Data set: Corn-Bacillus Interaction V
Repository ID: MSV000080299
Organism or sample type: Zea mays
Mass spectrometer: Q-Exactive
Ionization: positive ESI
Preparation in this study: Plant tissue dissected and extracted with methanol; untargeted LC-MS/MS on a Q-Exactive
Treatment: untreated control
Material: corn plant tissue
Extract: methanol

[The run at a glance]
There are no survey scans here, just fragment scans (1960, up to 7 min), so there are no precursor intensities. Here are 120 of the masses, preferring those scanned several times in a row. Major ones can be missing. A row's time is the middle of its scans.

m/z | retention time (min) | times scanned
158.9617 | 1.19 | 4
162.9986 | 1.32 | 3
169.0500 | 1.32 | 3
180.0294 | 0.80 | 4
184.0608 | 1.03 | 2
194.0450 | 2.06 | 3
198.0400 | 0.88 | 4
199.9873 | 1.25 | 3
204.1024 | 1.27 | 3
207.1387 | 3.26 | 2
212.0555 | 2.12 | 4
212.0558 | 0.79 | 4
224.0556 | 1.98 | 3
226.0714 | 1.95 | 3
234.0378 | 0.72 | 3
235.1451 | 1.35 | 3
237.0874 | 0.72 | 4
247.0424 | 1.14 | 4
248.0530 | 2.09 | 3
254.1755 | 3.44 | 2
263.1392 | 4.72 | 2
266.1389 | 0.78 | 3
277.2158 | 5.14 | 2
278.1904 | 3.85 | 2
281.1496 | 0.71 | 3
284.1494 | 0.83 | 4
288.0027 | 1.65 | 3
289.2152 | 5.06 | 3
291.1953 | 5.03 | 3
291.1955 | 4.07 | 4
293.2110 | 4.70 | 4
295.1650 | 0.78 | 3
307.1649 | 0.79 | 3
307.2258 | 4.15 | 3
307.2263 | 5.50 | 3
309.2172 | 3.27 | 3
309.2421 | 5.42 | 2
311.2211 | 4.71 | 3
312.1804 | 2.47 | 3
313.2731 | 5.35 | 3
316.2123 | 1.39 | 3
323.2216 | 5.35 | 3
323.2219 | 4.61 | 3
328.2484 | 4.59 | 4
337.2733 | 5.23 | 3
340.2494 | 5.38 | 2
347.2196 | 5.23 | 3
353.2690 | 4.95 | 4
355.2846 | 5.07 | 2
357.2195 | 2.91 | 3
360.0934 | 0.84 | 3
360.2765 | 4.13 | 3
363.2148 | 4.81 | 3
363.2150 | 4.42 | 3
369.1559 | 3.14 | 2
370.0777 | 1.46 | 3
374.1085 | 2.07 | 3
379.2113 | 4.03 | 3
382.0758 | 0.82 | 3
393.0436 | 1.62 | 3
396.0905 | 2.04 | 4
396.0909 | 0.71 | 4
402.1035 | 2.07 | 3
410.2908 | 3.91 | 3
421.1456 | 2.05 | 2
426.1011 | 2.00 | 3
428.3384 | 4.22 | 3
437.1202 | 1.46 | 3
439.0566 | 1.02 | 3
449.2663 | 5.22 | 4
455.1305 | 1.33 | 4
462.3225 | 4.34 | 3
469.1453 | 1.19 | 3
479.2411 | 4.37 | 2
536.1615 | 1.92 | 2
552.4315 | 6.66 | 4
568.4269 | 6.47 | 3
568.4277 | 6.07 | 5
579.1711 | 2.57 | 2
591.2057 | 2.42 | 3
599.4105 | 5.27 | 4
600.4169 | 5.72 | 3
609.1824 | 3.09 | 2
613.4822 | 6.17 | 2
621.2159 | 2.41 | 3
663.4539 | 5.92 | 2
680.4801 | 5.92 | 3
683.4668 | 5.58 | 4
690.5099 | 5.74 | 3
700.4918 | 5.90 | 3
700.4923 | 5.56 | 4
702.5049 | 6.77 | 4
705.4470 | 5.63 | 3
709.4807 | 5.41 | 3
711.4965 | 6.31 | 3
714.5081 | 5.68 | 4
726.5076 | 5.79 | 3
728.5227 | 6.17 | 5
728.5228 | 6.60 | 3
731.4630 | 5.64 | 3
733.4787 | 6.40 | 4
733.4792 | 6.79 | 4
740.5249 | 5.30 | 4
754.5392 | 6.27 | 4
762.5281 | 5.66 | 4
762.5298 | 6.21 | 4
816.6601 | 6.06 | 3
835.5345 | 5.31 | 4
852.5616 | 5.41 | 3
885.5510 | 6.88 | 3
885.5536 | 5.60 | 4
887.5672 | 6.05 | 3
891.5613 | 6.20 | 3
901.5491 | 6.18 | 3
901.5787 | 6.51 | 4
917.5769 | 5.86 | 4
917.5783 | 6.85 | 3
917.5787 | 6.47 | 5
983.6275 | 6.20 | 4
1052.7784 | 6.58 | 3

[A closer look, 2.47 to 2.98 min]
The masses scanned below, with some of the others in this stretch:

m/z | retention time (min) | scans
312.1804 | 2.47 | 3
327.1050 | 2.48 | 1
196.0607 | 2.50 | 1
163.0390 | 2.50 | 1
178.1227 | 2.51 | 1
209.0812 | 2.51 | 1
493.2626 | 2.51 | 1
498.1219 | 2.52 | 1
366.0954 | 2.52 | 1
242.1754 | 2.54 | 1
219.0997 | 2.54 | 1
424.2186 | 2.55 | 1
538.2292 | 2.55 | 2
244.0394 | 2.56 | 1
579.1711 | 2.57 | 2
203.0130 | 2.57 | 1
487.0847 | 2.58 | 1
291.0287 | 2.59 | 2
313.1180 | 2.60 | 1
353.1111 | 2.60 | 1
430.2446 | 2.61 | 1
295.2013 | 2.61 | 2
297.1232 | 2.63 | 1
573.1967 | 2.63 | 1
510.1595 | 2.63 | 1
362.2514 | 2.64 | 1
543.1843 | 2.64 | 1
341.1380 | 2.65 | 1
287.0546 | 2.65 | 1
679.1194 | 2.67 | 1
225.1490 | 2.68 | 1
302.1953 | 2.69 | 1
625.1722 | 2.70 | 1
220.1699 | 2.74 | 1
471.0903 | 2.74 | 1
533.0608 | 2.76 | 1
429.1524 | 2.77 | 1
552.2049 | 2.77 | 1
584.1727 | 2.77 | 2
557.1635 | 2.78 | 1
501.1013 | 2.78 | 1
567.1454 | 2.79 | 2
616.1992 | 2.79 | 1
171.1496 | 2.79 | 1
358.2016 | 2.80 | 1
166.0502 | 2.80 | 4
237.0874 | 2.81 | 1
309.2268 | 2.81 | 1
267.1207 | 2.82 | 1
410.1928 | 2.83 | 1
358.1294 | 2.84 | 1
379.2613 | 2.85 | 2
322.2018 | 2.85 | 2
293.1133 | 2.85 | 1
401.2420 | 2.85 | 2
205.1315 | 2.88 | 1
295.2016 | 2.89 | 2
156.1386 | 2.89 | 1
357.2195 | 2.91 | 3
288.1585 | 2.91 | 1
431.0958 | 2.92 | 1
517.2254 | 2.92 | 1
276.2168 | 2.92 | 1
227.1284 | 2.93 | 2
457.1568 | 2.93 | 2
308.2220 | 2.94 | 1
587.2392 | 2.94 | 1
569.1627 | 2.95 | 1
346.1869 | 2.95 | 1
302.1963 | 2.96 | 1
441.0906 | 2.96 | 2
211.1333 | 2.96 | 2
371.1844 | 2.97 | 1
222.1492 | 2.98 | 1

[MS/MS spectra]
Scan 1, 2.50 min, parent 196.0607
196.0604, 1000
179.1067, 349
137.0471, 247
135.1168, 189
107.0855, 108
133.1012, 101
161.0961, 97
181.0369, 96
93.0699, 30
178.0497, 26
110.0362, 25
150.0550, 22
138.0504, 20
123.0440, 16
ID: C9H10NO4+; most likely C9H9NO4 as [M+H]+. No structure assigned.

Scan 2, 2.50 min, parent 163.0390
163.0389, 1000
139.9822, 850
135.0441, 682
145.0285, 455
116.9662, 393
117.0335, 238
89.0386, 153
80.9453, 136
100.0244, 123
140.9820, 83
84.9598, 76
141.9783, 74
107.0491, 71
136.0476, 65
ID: Ion formula probably C9H7O3+. Confidence 0.81.
Peak formulas, by exact mass:
- 89.0386 = C7H5+ (C2H2O3 lost)
- 107.0491 = C7H7O+ (C2O2 lost)
- 117.0335 = C8H5O+ (CH2O2 lost)
- 135.0441 = C8H7O2+ (CO lost)
- 145.0285 = C9H5O2+ (H2O lost)
- 163.0389 = precursor

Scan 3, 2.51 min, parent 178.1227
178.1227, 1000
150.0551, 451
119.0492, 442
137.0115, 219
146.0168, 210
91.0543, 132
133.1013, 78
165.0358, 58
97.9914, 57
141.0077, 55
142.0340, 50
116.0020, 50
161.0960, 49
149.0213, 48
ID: Ion formula probably C11H16NO+.

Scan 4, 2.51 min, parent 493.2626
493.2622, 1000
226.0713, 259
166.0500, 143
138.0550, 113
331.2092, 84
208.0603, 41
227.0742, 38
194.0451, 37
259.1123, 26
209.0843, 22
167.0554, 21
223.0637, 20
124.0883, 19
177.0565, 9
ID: Ion formula probably C21H42NaO11+. A better scan would help confirm this.

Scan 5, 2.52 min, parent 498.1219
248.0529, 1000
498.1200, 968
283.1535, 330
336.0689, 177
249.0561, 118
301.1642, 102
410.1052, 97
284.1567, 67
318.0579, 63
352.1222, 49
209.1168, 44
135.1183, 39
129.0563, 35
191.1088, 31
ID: Ion formula probably C19H25NNaO13+. Confidence 0.51.
Peak formulas, by exact mass:
- 209.1168 = C12H17O3+
- 248.0529 = C10H11NNaO5+
- 283.1535 = C15H23O5+
- 318.0579 = C13H13NNaO7+ (C6H12O6 lost)
- 336.0689 = C13H15NNaO8+ (C6H10O5 lost)
- 410.1052 = C16H21NNaO10+ (C3H4O3 lost)
- 498.1200 = precursor

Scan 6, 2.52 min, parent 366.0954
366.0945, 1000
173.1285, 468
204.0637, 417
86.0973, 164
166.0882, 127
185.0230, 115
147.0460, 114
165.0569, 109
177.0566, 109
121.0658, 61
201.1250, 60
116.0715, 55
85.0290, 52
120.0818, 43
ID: C18H17NNaO6+; most likely C18H17NO6 as [M+Na]+. No structure assigned.

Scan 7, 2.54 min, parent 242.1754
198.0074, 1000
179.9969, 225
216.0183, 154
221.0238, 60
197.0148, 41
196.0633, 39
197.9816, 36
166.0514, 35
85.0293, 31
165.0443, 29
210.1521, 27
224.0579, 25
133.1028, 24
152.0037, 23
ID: Ion formula probably C13H24NO3+. Much of the strong signal is not assigned to this ion.

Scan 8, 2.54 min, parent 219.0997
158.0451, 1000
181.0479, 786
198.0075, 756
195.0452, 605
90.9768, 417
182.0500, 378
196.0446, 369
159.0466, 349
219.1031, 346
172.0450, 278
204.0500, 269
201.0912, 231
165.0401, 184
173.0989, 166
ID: Composition C11H16NaO3+; not identified further. Another ion of the same compound would help confirm this. Much of the strong signal is not assigned to this ion.

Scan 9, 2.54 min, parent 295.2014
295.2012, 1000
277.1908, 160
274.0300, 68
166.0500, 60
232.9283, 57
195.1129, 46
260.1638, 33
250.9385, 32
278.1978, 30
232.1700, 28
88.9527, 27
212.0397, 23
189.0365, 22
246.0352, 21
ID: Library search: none. No confident formula. Mass differences fit H2O to 277.1908, H2O + NH3 to 260.1638.

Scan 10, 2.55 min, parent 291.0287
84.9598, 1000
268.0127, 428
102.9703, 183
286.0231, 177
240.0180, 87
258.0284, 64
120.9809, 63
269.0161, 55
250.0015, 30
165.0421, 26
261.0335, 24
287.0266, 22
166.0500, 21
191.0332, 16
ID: Probably not a sample metabolite as such: calcium adduct ion, CaC11H11N2O5+. Confidence 0.65.

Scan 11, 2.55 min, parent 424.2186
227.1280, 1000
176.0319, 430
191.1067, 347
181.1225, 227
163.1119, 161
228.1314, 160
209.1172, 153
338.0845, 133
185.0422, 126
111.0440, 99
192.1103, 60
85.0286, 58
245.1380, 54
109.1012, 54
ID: C18H34NO10+; most likely C18H30O10 as [M+NH4]+. No structure assigned. Confidence 0.95.
Peak formulas, by exact mass:
- 85.0286 = C4H5O2+
- 109.1012 = C8H13+
- 111.0440 = C6H7O2+
- 163.1119 = C11H15O+
- 181.1225 = C11H17O2+
- 191.1067 = C12H15O2+
- 209.1172 = C12H17O3+
- 227.1280 = C12H19O4+ (C6H15NO6 lost)
- 245.1380 = C12H21O5+ (C6H13NO5 lost)

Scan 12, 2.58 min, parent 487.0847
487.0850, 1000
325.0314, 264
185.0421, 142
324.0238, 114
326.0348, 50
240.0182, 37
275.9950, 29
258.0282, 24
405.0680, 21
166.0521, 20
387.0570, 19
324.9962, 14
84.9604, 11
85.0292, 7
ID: Tentatively Hyperoside, O=c1c(OC2OC(CO)C(O)C(O)C2O)c(-c2ccc(O)c(O)c2)oc2cc(O)cc(O)c12 or a related isomer (C21H20O12, [M+Na]+). Confidence 0.62. Likely class: Flavonoids.
Peak formulas, by exact mass:
- 185.0421 = C6H10NaO5+
- 324.0238 = C15H9NaO7+•
- 325.0314 = C15H10NaO7+ (C6H10O5 lost)
- 387.0570 = C15H15O12+ (C6H5Na lost)
- 487.0850 = precursor

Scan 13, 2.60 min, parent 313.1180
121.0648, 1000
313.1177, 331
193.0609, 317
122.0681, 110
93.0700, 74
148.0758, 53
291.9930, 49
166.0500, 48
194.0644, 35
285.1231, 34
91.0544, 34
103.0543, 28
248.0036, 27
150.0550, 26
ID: C17H17N2O4+; most likely C17H16N2O4 as [M+H]+. No structure assigned. A better scan would help confirm this. Confidence 0.80.
Peak formulas, by exact mass:
- 93.0700 = C7H9+
- 121.0648 = C8H9O+ (C9H8N2O3 lost)
- 148.0758 = C9H10NO+ (C8H7NO3 lost)
- 166.0500 = C8H8NO3+ (C9H9NO lost)
- 193.0609 = C9H9N2O3+ (C8H8O lost)
- 313.1177 = precursor
Chance of each structure:
- O=C1COc2cc(C(=O)NC3CCCc4occc43)ccc2N1 as [M+H]+ (0.09)
- Miraxanthin-III, O=C(O)C1=CC(=CC=NCCc2ccc(O)cc2)CC(C(=O)O)N1 as [M+H-H2O]+ (0.04)
- O=C(C=Cc1ccc([N+](=O)[O-])cc1)NCCc1ccc(O)cc1 as [M+H]+ (0.03)
- not listed (0.84)

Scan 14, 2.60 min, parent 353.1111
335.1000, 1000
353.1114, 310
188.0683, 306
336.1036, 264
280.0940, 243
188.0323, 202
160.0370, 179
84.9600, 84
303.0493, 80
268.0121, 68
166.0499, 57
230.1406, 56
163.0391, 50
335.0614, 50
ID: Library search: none. Formula candidates: C17H16F3N2O3+ 0.78; C17H18N2NaO5+ 0.16. The first would be C17H15F3N2O3 as [M+H]+. If C17H16F3N2O3+: peaks explained: 335.1000 C17H14F3N2O2+, 280.0940 C15H13F3NO+, 188.0683 C9H9F3N+, 188.0323 C8H5F3NO+, 166.0499 C8H8NO3+, 163.0391 C9H7O3+, 160.0370 C7H5F3N+. Mass differences fit H2O to 335.1000.

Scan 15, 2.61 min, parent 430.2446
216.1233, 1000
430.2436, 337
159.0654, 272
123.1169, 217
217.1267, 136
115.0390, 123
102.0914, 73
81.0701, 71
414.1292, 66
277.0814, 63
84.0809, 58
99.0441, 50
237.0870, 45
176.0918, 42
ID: Likely COC(=O)CCC(=O)OCCN1C(C)(C)CC(OC(=O)CCC(=O)OC)CC1(C)C (C21H35NO8, [M+H]+). Confidence 0.78. Likely class: Carboxylic acids and derivatives.
Peak formulas, by exact mass:
- 81.0701 = C6H9+
- 84.0809 = C5H10N+ tetrahydropyridinium (piperidine type)
- 99.0441 = C5H7O2+
- 102.0914 = C5H12NO+
- 115.0390 = C5H7O3+ (*C(=O)CCC(=O)OC)
- 123.1169 = C9H15+
- 159.0654 = C7H11O4+ (*CCOC(=O)CCC(=O)OC)
- 176.0918 = C7H14NO4+
- 216.1233 = C10H18NO4+
- 430.2436 = precursor
Chance of each structure for C21H35NO8 [M+H]+:
- COC(=O)CCC(=O)OCCN1C(C)(C)CC(OC(=O)CCC(=O)OC)CC1(C)C (0.78)
- not listed (0.22)

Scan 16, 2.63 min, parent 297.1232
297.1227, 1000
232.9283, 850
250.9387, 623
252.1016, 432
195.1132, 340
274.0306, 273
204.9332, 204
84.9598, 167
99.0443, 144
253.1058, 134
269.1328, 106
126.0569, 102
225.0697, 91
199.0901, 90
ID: Ion formula probably C17H17N2O3+. Another ion of the same compound would help confirm this.

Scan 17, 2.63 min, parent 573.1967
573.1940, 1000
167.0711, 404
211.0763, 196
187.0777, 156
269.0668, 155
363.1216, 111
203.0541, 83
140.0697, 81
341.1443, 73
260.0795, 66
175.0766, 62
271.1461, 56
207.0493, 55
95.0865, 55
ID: C27H34NaO12+; most likely C27H34O12 as [M+Na]+. No structure assigned. A better scan would help confirm this. Confidence 0.81.
Peak formulas, by exact mass:
- 95.0865 = C7H11+
- 167.0711 = C9H11O3+
- 207.0493 = C7H11O7+
- 211.0763 = C14H11O2+
- 269.0668 = C12H13O7+
- 341.1443 = C13H25O10+
- 363.1216 = C20H20NaO5+
- 573.1940 = precursor

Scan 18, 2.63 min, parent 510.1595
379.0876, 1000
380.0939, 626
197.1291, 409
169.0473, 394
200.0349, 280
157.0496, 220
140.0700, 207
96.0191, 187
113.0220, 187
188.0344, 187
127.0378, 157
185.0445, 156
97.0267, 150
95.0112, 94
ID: Ion formula probably C23H28NO12+. A better scan would help confirm this. Confidence 0.59.
Peak formulas, by exact mass:
- 140.0700 = C7H10NO2+
- 157.0496 = C7H9O4+
- 185.0445 = C8H9O5+
- 188.0344 = C10H6NO3+
- 200.0349 = C11H6NO3+
- 379.0876 = C14H19O12+ (C9H9N lost)
- 380.0939 = C14H20O12+•

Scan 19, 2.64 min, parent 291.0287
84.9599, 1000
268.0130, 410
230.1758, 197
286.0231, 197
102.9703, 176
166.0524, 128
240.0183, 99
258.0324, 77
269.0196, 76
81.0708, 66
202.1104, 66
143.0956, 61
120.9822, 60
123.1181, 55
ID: Probably not a sample metabolite as such: calcium adduct ion, CaC11H11N2O5+. Confidence 0.65.

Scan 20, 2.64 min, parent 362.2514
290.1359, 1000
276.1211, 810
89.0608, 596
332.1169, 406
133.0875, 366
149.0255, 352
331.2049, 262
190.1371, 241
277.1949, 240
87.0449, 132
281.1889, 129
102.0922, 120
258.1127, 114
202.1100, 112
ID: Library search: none. No confident formula. Low-mass fragments fit 102.0922 C5H12NO+, 87.0449 C4H7O2+.

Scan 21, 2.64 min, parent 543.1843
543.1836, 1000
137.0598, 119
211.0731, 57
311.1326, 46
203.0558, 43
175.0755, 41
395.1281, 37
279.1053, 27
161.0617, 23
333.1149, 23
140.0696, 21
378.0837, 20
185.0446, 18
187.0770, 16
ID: Tentatively COc1cc(C2Oc3c(OC)cc(C=CCOC4OC(CO)C(O)C(O)C4O)cc3C2CO)ccc1O or a related isomer (C26H32O11, [M+Na]+). Confidence 0.50.
Peak formulas, by exact mass:
- 137.0598 = C8H9O2+
- 175.0755 = C11H11O2+
- 185.0446 = C8H9O5+
- 203.0558 = C8H11O6+
- 211.0731 = C12H12NaO2+
- 279.1053 = C9H20NaO8+
- 311.1326 = C12H23O9+
- 333.1149 = C12H22NaO9+
- 543.1836 = precursor

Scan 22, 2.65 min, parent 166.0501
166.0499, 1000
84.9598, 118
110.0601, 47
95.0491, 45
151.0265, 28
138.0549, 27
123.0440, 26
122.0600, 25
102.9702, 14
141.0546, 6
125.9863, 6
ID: Probably not a sample metabolite as such: calcium adduct ion, CaC2H12N3O3+. Confidence 0.59.

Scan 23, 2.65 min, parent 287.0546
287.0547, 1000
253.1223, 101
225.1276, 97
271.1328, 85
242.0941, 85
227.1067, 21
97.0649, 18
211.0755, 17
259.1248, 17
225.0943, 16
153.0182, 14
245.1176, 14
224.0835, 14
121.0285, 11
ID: Ion formula probably C15H11O6+. A better scan would help confirm this.

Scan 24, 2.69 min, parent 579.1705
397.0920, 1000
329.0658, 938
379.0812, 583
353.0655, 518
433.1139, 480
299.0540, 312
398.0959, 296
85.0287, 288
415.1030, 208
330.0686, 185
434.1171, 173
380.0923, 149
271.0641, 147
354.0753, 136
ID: Tentatively CC1OC(OC2C(c3c(O)cc4oc(-c5ccc(O)c(O)c5)cc(=O)c4c3O)OC(C)C(O)C2O)C(O)C(O)C1O or a related isomer (C27H30O14, [M+H]+). Confidence 0.51. Likely class: Flavonoids.
Peak formulas, by exact mass:
- 85.0287 = C4H5O2+
- 299.0540 = C16H11O6+
- 329.0658 = C17H13O7+
- 353.0655 = C19H13O7+
- 354.0753 = C19H14O7+•
- 397.0920 = C21H17O8+ (C6H14O6 lost)
- 415.1030 = C21H19O9+ (C6H12O5 lost)
- 433.1139 = C21H21O10+ (C6H10O4 lost)
Chance of each structure for C27H30O14 [M+H]+:
- CC1OC(OC2C(c3c(O)cc4oc(-c5ccc(O)c(O)c5)cc(=O)c4c3O)OC(C)C(O)C2O)C(O)C(O)C1O (0.11)
- not listed (0.89)

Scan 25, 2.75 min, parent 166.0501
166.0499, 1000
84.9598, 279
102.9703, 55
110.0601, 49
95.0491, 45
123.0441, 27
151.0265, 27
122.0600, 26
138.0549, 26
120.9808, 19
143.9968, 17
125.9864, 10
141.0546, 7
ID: Composition C8H8NO3+; not identified further. May be an in-source fragment.

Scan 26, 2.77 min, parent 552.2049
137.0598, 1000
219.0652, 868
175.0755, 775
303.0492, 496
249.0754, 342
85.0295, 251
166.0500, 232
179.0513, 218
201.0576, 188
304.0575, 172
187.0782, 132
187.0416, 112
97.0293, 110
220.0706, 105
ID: Composition C26H34NO12+; not identified further. Confidence 1.00. Likely class: Lignan glycosides.
Peak formulas, by exact mass:
- 85.0295 = C4H5O2+
- 97.0293 = C5H5O2+
- 137.0598 = C8H9O2+
- 166.0500 = C8H8NO3+
- 175.0755 = C11H11O2+
- 219.0652 = C12H11O4+
- 249.0754 = C13H13O5+
- 303.0492 = C15H11O7+
- 304.0575 = C15H12O7+•

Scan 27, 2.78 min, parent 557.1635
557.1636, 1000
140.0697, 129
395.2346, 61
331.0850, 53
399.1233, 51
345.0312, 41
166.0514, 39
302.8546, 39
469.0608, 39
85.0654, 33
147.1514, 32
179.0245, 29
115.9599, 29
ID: Composition C26H30NaO12+; not identified further. Another ion of the same compound would help confirm this.

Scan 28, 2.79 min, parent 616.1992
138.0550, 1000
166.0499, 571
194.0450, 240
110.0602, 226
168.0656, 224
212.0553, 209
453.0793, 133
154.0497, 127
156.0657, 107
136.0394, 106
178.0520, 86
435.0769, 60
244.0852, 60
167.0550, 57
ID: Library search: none. Formula candidates: C25H34N3O15+ 0.08. Low-mass fragments fit 156.0657 C7H10NO3+, 110.0602 C6H8NO+.

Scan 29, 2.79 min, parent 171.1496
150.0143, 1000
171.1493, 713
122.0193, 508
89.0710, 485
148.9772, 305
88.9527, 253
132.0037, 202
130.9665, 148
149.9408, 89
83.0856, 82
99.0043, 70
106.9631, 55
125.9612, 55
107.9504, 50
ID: Ion formula probably C9H19N2O+. This spectrum alone may not be enough to confirm it. Much of the strong signal is not assigned to this ion.

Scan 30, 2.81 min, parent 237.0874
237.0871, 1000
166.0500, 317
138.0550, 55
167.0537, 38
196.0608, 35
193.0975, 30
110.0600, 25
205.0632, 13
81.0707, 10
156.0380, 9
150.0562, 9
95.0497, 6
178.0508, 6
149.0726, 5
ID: C11H13N2O4+; most likely C11H12N2O4 as [M+H]+. No structure assigned. Confidence 0.85.
Peak formulas, by exact mass:
- 110.0600 = C6H8NO+ (C5H5NO3 lost)
- 138.0550 = C7H8NO2+ (C4H5NO2 lost)
- 166.0500 = C8H8NO3+ (C3H5NO lost)
- 193.0975 = C10H13N2O2+ (CO2 lost)
- 196.0608 = C9H10NO4+ (C2H3N lost)
- 237.0871 = precursor

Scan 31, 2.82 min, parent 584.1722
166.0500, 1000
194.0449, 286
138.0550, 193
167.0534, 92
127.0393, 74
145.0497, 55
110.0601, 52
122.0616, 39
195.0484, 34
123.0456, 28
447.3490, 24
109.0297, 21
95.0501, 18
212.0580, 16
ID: Ion formula probably C24H30N3O14+. Confidence 0.50.
Peak formulas, by exact mass:
- 110.0601 = C6H8NO+
- 127.0393 = C6H7O3+
- 138.0550 = C7H8NO2+
- 145.0497 = C6H9O4+
- 166.0500 = C8H8NO3+
- 194.0449 = C9H8NO4+

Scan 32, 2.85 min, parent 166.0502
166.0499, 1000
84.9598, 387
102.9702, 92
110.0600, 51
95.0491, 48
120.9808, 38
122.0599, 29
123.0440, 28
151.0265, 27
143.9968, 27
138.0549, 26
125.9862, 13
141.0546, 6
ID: Composition C8H8NO3+; not identified further. May be an in-source fragment.

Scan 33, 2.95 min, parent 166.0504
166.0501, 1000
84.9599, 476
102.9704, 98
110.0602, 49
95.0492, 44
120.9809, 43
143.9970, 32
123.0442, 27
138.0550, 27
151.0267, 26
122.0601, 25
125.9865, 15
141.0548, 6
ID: Probably not a sample metabolite as such: calcium adduct ion, CaC2H12N3O3+. Confidence 0.59.

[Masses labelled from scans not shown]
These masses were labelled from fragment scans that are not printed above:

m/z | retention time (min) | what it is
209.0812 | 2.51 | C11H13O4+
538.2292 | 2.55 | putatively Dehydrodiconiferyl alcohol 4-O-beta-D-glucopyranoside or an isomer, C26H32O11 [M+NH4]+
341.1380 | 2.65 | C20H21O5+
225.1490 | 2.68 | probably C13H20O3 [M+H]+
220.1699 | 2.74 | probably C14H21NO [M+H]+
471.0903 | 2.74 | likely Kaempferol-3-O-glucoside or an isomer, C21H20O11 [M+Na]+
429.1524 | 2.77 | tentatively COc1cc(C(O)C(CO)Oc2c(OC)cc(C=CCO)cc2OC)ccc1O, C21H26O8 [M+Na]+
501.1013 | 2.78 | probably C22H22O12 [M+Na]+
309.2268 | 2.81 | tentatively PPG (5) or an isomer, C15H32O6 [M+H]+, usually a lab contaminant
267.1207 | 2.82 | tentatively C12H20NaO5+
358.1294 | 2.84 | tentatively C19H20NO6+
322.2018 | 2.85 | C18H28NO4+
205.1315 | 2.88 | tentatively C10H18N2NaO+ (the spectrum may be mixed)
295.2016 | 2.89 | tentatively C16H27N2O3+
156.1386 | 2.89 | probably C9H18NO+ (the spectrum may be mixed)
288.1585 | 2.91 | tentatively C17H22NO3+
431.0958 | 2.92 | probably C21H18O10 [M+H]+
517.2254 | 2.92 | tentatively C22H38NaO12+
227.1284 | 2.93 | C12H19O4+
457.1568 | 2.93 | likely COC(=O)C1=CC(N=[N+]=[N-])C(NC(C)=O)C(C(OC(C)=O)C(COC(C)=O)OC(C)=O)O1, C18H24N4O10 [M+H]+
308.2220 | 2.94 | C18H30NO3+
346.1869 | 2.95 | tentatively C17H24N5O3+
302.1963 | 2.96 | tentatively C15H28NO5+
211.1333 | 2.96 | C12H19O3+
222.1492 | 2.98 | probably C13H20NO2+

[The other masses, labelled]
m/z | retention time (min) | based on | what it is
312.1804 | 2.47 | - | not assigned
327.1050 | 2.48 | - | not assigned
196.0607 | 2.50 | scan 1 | probably C9H9NO4 [M+H]+
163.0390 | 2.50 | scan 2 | tentatively C9H7O3+
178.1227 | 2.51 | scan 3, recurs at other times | tentatively C11H16NO+ (perhaps background, or a peak's tail)
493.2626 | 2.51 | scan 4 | tentatively C21H42NaO11+
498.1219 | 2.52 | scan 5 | tentatively C19H25NNaO13+
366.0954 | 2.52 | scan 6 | probably C18H17NO6 [M+Na]+
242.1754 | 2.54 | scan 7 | tentatively C13H24NO3+ (the spectrum may be mixed)
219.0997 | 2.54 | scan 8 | probably C11H16NaO3+ (the spectrum may be mixed)
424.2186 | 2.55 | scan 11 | probably C18H30O10 [M+NH4]+
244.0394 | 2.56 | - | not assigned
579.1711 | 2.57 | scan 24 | tentatively CC1OC(OC2C(c3c(O)cc4oc(-c5ccc(O)c(O)c5)cc(=O)c4c3O)OC(C)C(O)C2O)C(O)C(O)C1O or an isomer, C27H30O14 [M+H]+
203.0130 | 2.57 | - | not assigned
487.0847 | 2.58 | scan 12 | tentatively Hyperoside or an isomer, C21H20O12 [M+Na]+
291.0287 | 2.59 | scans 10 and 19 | probably a calcium adduct ion
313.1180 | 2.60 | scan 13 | probably C17H16N2O4 [M+H]+
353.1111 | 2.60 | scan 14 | not assigned
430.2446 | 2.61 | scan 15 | likely COC(=O)CCC(=O)OCCN1C(C)(C)CC(OC(=O)CCC(=O)OC)CC1(C)C, C21H35NO8 [M+H]+, usually a lab contaminant
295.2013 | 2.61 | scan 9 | not assigned
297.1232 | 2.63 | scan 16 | tentatively C17H17N2O3+
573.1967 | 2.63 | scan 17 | probably C27H34O12 [M+Na]+
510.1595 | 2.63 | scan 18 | tentatively C23H28NO12+
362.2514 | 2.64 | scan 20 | not assigned
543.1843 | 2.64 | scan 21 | tentatively COc1cc(C2Oc3c(OC)cc(C=CCOC4OC(CO)C(O)C(O)C4O)cc3C2CO)ccc1O or an isomer, C26H32O11 [M+Na]+
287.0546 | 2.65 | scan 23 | tentatively C15H11O6+
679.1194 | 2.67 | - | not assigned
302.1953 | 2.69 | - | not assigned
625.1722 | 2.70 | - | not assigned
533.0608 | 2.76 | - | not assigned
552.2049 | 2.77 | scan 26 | C26H34NO12+
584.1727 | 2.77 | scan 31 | tentatively C24H30N3O14+
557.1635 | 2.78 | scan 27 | probably C26H30NaO12+
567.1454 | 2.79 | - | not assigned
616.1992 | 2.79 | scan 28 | not assigned
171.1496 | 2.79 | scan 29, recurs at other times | tentatively C9H19N2O+ (the spectrum may be mixed) (perhaps background, or a peak's tail)
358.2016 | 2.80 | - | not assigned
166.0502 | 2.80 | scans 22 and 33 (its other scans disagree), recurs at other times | probably a calcium adduct ion (perhaps background, or a peak's tail)
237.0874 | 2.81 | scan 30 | probably C11H12N2O4 [M+H]+
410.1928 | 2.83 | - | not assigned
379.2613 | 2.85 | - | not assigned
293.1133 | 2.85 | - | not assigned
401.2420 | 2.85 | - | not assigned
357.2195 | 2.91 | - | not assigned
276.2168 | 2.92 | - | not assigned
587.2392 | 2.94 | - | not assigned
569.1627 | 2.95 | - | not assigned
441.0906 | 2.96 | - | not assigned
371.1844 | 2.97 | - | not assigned